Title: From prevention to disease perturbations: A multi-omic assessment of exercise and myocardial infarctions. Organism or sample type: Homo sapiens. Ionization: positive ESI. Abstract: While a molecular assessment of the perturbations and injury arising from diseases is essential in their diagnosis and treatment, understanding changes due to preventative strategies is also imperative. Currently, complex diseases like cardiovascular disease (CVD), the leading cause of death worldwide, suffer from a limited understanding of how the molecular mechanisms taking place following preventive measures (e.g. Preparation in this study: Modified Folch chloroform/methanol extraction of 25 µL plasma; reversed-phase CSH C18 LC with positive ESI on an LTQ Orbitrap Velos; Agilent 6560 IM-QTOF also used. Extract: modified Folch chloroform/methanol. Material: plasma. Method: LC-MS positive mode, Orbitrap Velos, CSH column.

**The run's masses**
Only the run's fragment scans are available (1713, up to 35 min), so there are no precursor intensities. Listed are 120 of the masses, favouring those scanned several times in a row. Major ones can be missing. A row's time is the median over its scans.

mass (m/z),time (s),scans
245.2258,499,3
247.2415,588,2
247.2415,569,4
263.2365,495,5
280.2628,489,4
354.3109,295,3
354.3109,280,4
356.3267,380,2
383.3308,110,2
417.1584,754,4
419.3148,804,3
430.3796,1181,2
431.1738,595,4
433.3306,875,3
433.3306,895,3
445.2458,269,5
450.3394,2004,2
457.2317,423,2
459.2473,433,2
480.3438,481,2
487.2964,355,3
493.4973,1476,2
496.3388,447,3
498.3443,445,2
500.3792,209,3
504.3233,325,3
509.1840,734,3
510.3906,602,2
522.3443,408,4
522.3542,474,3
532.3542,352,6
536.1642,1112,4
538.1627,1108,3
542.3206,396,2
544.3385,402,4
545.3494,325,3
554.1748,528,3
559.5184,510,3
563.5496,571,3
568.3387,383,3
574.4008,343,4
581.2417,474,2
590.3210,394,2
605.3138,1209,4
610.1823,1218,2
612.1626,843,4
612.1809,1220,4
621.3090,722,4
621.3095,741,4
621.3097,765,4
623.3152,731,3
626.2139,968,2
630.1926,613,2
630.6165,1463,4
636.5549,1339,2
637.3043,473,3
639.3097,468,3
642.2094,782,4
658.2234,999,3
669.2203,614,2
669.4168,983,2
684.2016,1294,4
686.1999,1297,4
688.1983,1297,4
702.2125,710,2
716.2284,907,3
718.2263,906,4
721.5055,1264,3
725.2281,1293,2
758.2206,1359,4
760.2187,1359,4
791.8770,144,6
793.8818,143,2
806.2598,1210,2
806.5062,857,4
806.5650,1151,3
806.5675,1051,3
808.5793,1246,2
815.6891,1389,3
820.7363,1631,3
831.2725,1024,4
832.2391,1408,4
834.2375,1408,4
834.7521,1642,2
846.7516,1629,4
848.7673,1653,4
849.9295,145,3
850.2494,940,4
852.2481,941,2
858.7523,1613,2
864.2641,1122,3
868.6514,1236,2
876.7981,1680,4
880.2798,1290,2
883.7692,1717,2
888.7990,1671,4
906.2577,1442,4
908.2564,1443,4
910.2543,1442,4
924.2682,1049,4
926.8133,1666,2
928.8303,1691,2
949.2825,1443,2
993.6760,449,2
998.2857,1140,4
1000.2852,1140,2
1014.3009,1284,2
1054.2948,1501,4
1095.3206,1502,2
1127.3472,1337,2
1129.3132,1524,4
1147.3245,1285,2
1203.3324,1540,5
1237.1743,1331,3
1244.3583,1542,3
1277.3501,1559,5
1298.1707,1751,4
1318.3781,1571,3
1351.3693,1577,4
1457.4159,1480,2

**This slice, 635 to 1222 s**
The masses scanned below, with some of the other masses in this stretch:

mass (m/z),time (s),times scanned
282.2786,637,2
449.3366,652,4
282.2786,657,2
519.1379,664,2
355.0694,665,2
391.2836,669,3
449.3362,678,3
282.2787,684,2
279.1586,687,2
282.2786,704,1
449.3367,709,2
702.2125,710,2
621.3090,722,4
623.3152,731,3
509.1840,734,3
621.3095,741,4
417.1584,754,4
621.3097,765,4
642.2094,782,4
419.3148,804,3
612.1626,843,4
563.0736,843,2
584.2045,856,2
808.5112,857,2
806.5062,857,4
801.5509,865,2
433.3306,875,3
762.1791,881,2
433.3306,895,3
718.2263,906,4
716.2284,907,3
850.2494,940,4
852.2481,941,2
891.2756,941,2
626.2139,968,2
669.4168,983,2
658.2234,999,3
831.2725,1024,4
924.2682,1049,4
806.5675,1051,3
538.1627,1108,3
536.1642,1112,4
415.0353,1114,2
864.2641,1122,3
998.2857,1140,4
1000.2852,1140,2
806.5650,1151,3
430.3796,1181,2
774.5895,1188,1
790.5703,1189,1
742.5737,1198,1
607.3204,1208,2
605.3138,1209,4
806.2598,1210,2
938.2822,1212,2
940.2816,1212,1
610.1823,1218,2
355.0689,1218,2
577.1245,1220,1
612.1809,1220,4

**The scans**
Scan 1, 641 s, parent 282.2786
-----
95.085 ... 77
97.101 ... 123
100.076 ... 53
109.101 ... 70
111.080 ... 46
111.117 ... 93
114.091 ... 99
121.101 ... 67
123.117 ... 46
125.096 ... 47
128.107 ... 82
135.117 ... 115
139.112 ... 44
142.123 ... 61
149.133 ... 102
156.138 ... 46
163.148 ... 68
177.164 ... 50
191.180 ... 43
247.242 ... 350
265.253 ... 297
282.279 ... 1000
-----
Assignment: A weak lead: FA 18:1 amide, C18H35NO, [M+H]+.
Peak formulas, by exact mass: 95.085 = C7H11+ (loss of C11H25NO) | 97.101 = C7H13+ (loss of C11H23NO) | 100.076 = C5H10NO+ (loss of C13H26) | 109.101 = C8H13+ (loss of C10H23NO) | 111.080 = C7H11O+ (loss of C11H25N) | 111.117 = C8H15+ (loss of C10H21NO) | 114.091 = C6H12NO+ (loss of C12H24) | 121.101 = C9H13+ | 123.117 = C9H15+ (loss of C9H21NO) | 125.096 = C8H13O+ (loss of C10H23N) | 128.107 = C7H14NO+ (loss of C11H22) | 135.117 = C10H15+ | 139.112 = C9H15O+ (loss of C9H21N) | 142.123 = C8H16NO+ (loss of C10H20) | 149.133 = C11H17+ | 156.138 = C9H18NO+ (loss of C9H18) | 247.242 = C18H31+ (loss of H2O + NH3) | 265.253 = C18H33O+ (loss of NH3) | 282.279 = C18H36NO+ (precursor)

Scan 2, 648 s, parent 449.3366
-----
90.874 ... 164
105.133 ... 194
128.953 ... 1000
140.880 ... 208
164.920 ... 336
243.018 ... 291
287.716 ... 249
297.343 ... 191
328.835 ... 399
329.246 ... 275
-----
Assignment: Tentative composition C26H45N2O4+. A better scan would help confirm this.

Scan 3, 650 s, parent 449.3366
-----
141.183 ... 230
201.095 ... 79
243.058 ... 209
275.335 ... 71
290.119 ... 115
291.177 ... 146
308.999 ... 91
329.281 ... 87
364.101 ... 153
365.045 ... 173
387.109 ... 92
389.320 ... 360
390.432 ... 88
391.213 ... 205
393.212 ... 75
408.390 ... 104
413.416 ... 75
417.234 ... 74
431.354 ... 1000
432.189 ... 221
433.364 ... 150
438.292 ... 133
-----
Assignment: Tentative composition C26H45N2O4+. A better scan would help confirm this. Some main peaks are unassigned, so the spectrum may be mixed.

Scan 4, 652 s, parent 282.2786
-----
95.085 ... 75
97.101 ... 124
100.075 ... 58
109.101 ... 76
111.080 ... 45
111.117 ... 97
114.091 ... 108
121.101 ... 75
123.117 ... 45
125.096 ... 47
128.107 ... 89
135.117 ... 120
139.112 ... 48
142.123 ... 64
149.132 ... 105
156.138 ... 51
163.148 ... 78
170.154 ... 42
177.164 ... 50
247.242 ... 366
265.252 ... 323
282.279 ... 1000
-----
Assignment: A weak lead: FA 18:1 amide, C18H35NO, [M+H]+.
Peak formulas, by exact mass: 95.085 = C7H11+ (loss of C11H25NO) | 97.101 = C7H13+ (loss of C11H23NO) | 100.075 = C5H10NO+ (loss of C13H26) | 109.101 = C8H13+ (loss of C10H23NO) | 111.080 = C7H11O+ (loss of C11H25N) | 111.117 = C8H15+ (loss of C10H21NO) | 114.091 = C6H12NO+ (loss of C12H24) | 121.101 = C9H13+ | 123.117 = C9H15+ (loss of C9H21NO) | 125.096 = C8H13O+ (loss of C10H23N) | 128.107 = C7H14NO+ (loss of C11H22) | 135.117 = C10H15+ | 139.112 = C9H15O+ (loss of C9H21N) | 142.123 = C8H16NO+ (loss of C10H20) | 149.132 = C11H17+ | 156.138 = C9H18NO+ (loss of C9H18) | 170.154 = C10H20NO+ (loss of C8H16) | 247.242 = C18H31+ (loss of H2O + NH3) | 265.252 = C18H33O+ (loss of NH3) | 282.279 = C18H36NO+ (precursor)

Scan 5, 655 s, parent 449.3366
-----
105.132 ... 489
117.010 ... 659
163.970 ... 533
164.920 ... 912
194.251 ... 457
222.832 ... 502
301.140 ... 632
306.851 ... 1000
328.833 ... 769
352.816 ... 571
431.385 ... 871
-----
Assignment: Tentative composition C26H45N2O4+. A better scan would help confirm this.

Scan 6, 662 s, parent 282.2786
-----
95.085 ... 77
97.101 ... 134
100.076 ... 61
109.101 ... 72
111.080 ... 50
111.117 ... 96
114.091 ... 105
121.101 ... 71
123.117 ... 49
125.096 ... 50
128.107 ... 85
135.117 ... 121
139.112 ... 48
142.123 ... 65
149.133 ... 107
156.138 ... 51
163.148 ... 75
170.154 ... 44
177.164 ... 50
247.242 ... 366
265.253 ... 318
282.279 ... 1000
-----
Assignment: A weak lead: FA 18:1 amide, C18H35NO, [M+H]+.
Peak formulas, by exact mass: 95.085 = C7H11+ (loss of C11H25NO) | 97.101 = C7H13+ (loss of C11H23NO) | 100.076 = C5H10NO+ (loss of C13H26) | 109.101 = C8H13+ (loss of C10H23NO) | 111.080 = C7H11O+ (loss of C11H25N) | 111.117 = C8H15+ (loss of C10H21NO) | 114.091 = C6H12NO+ (loss of C12H24) | 121.101 = C9H13+ | 123.117 = C9H15+ (loss of C9H21NO) | 125.096 = C8H13O+ (loss of C10H23N) | 128.107 = C7H14NO+ (loss of C11H22) | 135.117 = C10H15+ | 139.112 = C9H15O+ (loss of C9H21N) | 142.123 = C8H16NO+ (loss of C10H20) | 149.133 = C11H17+ | 156.138 = C9H18NO+ (loss of C9H18) | 170.154 = C10H20NO+ (loss of C8H16) | 247.242 = C18H31+ (loss of H2O + NH3) | 265.253 = C18H33O+ (loss of NH3) | 282.279 = C18H36NO+ (precursor)

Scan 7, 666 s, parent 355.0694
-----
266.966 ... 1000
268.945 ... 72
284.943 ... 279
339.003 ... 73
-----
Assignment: Reads as siloxane background ion. A better scan would help confirm this.

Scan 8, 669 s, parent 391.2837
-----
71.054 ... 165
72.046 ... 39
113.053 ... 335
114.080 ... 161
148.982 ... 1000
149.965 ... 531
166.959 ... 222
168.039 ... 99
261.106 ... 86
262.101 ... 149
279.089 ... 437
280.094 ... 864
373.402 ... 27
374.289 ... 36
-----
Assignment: Tentative composition C24H39O4+. A better scan would help confirm this. Some main peaks are unassigned, so the spectrum may be mixed.

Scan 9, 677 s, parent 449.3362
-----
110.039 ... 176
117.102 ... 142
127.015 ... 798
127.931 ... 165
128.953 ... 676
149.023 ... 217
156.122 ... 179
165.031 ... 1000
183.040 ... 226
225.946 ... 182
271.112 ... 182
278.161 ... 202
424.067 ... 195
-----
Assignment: Tentative composition C26H45N2O4+. A better scan would help confirm this.

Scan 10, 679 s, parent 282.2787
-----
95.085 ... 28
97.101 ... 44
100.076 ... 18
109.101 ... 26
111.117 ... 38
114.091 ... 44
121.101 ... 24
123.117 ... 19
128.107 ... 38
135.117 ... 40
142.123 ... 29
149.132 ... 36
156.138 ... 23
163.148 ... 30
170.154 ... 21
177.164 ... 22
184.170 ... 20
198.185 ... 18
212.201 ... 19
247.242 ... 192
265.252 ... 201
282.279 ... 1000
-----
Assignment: A weak lead: FA 18:1 amide, C18H35NO, [M+H]+.
Peak formulas, by exact mass: 95.085 = C7H11+ (loss of C11H25NO) | 97.101 = C7H13+ (loss of C11H23NO) | 100.076 = C5H10NO+ (loss of C13H26) | 109.101 = C8H13+ (loss of C10H23NO) | 111.117 = C8H15+ (loss of C10H21NO) | 114.091 = C6H12NO+ (loss of C12H24) | 121.101 = C9H13+ | 123.117 = C9H15+ (loss of C9H21NO) | 128.107 = C7H14NO+ (loss of C11H22) | 135.117 = C10H15+ | 142.123 = C8H16NO+ (loss of C10H20) | 149.132 = C11H17+ | 156.138 = C9H18NO+ (loss of C9H18) | 170.154 = C10H20NO+ (loss of C8H16) | 184.170 = C11H22NO+ (loss of C7H14) | 198.185 = C12H24NO+ (loss of C6H12) | 212.201 = C13H26NO+ (loss of C5H10) | 247.242 = C18H31+ (loss of H2O + NH3) | 265.252 = C18H33O+ (loss of NH3) | 282.279 = C18H36NO+ (precursor)

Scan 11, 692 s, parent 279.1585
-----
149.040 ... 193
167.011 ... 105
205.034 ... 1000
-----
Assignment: Tentative composition C16H23O4+. Some main peaks are unassigned, so the spectrum may be mixed.

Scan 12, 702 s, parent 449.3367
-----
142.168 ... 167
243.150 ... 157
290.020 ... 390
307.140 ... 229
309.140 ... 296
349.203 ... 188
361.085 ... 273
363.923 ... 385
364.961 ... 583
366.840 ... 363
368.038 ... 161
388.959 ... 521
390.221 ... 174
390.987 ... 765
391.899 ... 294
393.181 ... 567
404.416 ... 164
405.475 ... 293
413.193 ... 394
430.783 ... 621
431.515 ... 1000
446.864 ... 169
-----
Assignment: Tentative composition C26H45N2O4+. A better scan would help confirm this. Some main peaks are unassigned, so the spectrum may be mixed.

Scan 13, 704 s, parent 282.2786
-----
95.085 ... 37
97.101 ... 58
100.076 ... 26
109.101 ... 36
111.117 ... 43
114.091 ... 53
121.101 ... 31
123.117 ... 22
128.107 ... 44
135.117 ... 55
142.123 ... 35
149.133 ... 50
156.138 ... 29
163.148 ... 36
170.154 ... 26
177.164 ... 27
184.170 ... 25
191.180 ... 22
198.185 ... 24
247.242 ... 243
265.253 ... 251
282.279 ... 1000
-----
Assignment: A weak lead: FA 18:1 amide, C18H35NO, [M+H]+.
Peak formulas, by exact mass: 95.085 = C7H11+ (loss of C11H25NO) | 97.101 = C7H13+ (loss of C11H23NO) | 100.076 = C5H10NO+ (loss of C13H26) | 109.101 = C8H13+ (loss of C10H23NO) | 111.117 = C8H15+ (loss of C10H21NO) | 114.091 = C6H12NO+ (loss of C12H24) | 121.101 = C9H13+ | 123.117 = C9H15+ (loss of C9H21NO) | 128.107 = C7H14NO+ (loss of C11H22) | 135.117 = C10H15+ | 142.123 = C8H16NO+ (loss of C10H20) | 149.133 = C11H17+ | 156.138 = C9H18NO+ (loss of C9H18) | 170.154 = C10H20NO+ (loss of C8H16) | 184.170 = C11H22NO+ (loss of C7H14) | 198.185 = C12H24NO+ (loss of C6H12) | 247.242 = C18H31+ (loss of H2O + NH3) | 265.253 = C18H33O+ (loss of NH3) | 282.279 = C18H36NO+ (precursor)

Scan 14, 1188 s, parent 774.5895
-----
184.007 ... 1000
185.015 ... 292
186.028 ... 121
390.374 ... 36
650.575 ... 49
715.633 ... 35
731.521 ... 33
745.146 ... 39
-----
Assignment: Tentative composition C46H80NO8+. A better scan would help confirm this.

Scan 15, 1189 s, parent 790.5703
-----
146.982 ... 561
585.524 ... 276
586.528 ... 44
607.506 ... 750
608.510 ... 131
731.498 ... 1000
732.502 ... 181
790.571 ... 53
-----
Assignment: Ion C44H82NNaO7P+, likely [M+Na]+ of C44H82NO7P; structure open. Class: Glycerophospholipids.
Peak formulas, by exact mass: 146.982 = C2H5NaO4P+ | 731.498 = C41H73NaO7P+ (loss of C3H9N) | 790.571 = C44H82NNaO7P+ (precursor)

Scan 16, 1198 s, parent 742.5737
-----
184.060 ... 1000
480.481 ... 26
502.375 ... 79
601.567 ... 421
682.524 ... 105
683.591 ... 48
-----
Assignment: Tentative composition C42H81NO7P+.
Peak formulas, by exact mass: 184.060 = C8H10NO4+ | 601.567 = C37H78O3P+ (loss of C5H3NO4)

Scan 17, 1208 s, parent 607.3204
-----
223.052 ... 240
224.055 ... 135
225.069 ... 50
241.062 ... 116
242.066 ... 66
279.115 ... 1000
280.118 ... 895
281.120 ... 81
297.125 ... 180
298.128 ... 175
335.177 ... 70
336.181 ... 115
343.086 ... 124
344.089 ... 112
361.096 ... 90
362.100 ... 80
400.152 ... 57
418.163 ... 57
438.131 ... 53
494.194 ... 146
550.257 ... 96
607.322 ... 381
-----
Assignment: Tentative composition C33H51O6P2+. What was isolated is the M+2 isotope of that ion.

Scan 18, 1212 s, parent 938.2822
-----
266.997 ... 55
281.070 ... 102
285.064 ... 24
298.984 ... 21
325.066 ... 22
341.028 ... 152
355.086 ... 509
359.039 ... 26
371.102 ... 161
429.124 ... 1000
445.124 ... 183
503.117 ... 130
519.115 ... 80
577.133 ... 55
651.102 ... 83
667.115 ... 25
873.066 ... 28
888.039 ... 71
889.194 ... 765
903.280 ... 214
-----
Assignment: Reads as siloxane background ion. A better scan would help confirm this.

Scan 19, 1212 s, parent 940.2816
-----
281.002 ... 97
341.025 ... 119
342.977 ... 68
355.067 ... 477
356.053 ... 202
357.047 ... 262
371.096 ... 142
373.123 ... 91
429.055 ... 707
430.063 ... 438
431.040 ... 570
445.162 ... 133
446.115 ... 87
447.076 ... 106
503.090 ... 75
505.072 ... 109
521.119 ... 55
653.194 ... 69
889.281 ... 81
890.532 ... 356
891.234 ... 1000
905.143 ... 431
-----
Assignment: Reads as siloxane background ion. A better scan would help confirm this.

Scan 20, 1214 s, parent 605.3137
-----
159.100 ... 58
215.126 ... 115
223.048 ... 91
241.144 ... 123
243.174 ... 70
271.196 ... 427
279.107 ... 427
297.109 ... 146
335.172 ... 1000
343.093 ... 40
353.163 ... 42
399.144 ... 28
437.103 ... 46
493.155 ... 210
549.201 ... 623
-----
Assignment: The ion is C33H51O6P2+. A better scan would help confirm this.

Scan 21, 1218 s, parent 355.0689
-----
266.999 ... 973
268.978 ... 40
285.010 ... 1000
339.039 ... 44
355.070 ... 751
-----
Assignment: Reads as siloxane background ion.

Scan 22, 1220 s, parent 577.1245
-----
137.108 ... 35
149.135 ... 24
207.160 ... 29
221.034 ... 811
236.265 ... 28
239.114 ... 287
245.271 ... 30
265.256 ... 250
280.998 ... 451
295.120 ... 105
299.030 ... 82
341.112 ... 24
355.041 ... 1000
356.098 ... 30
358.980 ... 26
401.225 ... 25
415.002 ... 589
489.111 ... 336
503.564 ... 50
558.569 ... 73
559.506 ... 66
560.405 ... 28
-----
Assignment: Reads as siloxane background ion. A better scan would help confirm this.

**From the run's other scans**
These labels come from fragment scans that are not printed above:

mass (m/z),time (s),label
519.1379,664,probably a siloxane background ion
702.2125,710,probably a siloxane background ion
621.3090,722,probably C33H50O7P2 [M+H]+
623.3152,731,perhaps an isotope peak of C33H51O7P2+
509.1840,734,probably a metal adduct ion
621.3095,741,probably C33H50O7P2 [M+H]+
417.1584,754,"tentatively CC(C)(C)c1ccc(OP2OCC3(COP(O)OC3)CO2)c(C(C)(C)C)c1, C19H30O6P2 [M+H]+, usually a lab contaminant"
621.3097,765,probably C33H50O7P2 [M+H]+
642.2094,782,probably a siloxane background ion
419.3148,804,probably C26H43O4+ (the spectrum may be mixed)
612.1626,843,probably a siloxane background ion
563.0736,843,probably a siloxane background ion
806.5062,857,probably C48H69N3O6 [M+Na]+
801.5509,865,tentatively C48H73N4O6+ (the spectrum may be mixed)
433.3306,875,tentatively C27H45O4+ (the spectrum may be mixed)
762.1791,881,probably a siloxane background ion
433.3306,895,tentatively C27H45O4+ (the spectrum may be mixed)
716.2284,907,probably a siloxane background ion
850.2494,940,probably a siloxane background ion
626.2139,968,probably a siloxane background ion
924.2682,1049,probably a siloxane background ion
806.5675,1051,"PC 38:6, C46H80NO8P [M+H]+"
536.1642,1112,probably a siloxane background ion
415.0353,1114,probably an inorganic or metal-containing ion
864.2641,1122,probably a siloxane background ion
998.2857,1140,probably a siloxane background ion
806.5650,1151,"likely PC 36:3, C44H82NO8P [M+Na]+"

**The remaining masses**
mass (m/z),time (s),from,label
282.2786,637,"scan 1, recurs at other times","tentatively FA 18:1 amide, C18H35NO [M+H]+, usually a lab contaminant (perhaps background, or a peak's tail)"
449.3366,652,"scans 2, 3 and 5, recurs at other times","tentatively C26H45N2O4+ (perhaps background, or a peak's tail)"
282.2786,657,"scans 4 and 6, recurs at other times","tentatively FA 18:1 amide, C18H35NO [M+H]+, usually a lab contaminant (perhaps background, or a peak's tail)"
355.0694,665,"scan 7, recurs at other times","probably a siloxane background ion (perhaps background, or a peak's tail)"
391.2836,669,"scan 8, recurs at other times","tentatively C24H39O4+ (the spectrum may be mixed) (perhaps background, or a peak's tail)"
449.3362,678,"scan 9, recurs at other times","tentatively C26H45N2O4+ (perhaps background, or a peak's tail)"
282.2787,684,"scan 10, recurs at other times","tentatively FA 18:1 amide, C18H35NO [M+H]+, usually a lab contaminant (perhaps background, or a peak's tail)"
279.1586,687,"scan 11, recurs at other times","tentatively C16H23O4+ (the spectrum may be mixed) (perhaps background, or a peak's tail)"
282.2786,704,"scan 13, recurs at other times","tentatively FA 18:1 amide, C18H35NO [M+H]+, usually a lab contaminant (perhaps background, or a peak's tail)"
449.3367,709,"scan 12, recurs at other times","tentatively C26H45N2O4+ (the spectrum may be mixed) (perhaps background, or a peak's tail)"
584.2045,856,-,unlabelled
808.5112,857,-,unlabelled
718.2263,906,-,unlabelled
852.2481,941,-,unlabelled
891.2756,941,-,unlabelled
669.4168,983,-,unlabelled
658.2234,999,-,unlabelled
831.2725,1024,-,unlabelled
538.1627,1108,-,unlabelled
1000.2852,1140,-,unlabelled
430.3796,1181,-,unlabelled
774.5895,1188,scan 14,tentatively C46H80NO8+
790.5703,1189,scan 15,probably C44H82NO7P [M+Na]+
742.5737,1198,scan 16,tentatively C42H81NO7P+
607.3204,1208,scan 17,perhaps an isotope peak of C33H51O6P2+
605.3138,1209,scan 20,probably C33H51O6P2+
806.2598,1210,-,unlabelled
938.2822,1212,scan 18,probably a siloxane background ion
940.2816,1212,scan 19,probably a siloxane background ion
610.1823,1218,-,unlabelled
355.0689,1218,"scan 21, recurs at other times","probably a siloxane background ion (perhaps background, or a peak's tail)"
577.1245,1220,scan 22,probably a siloxane background ion
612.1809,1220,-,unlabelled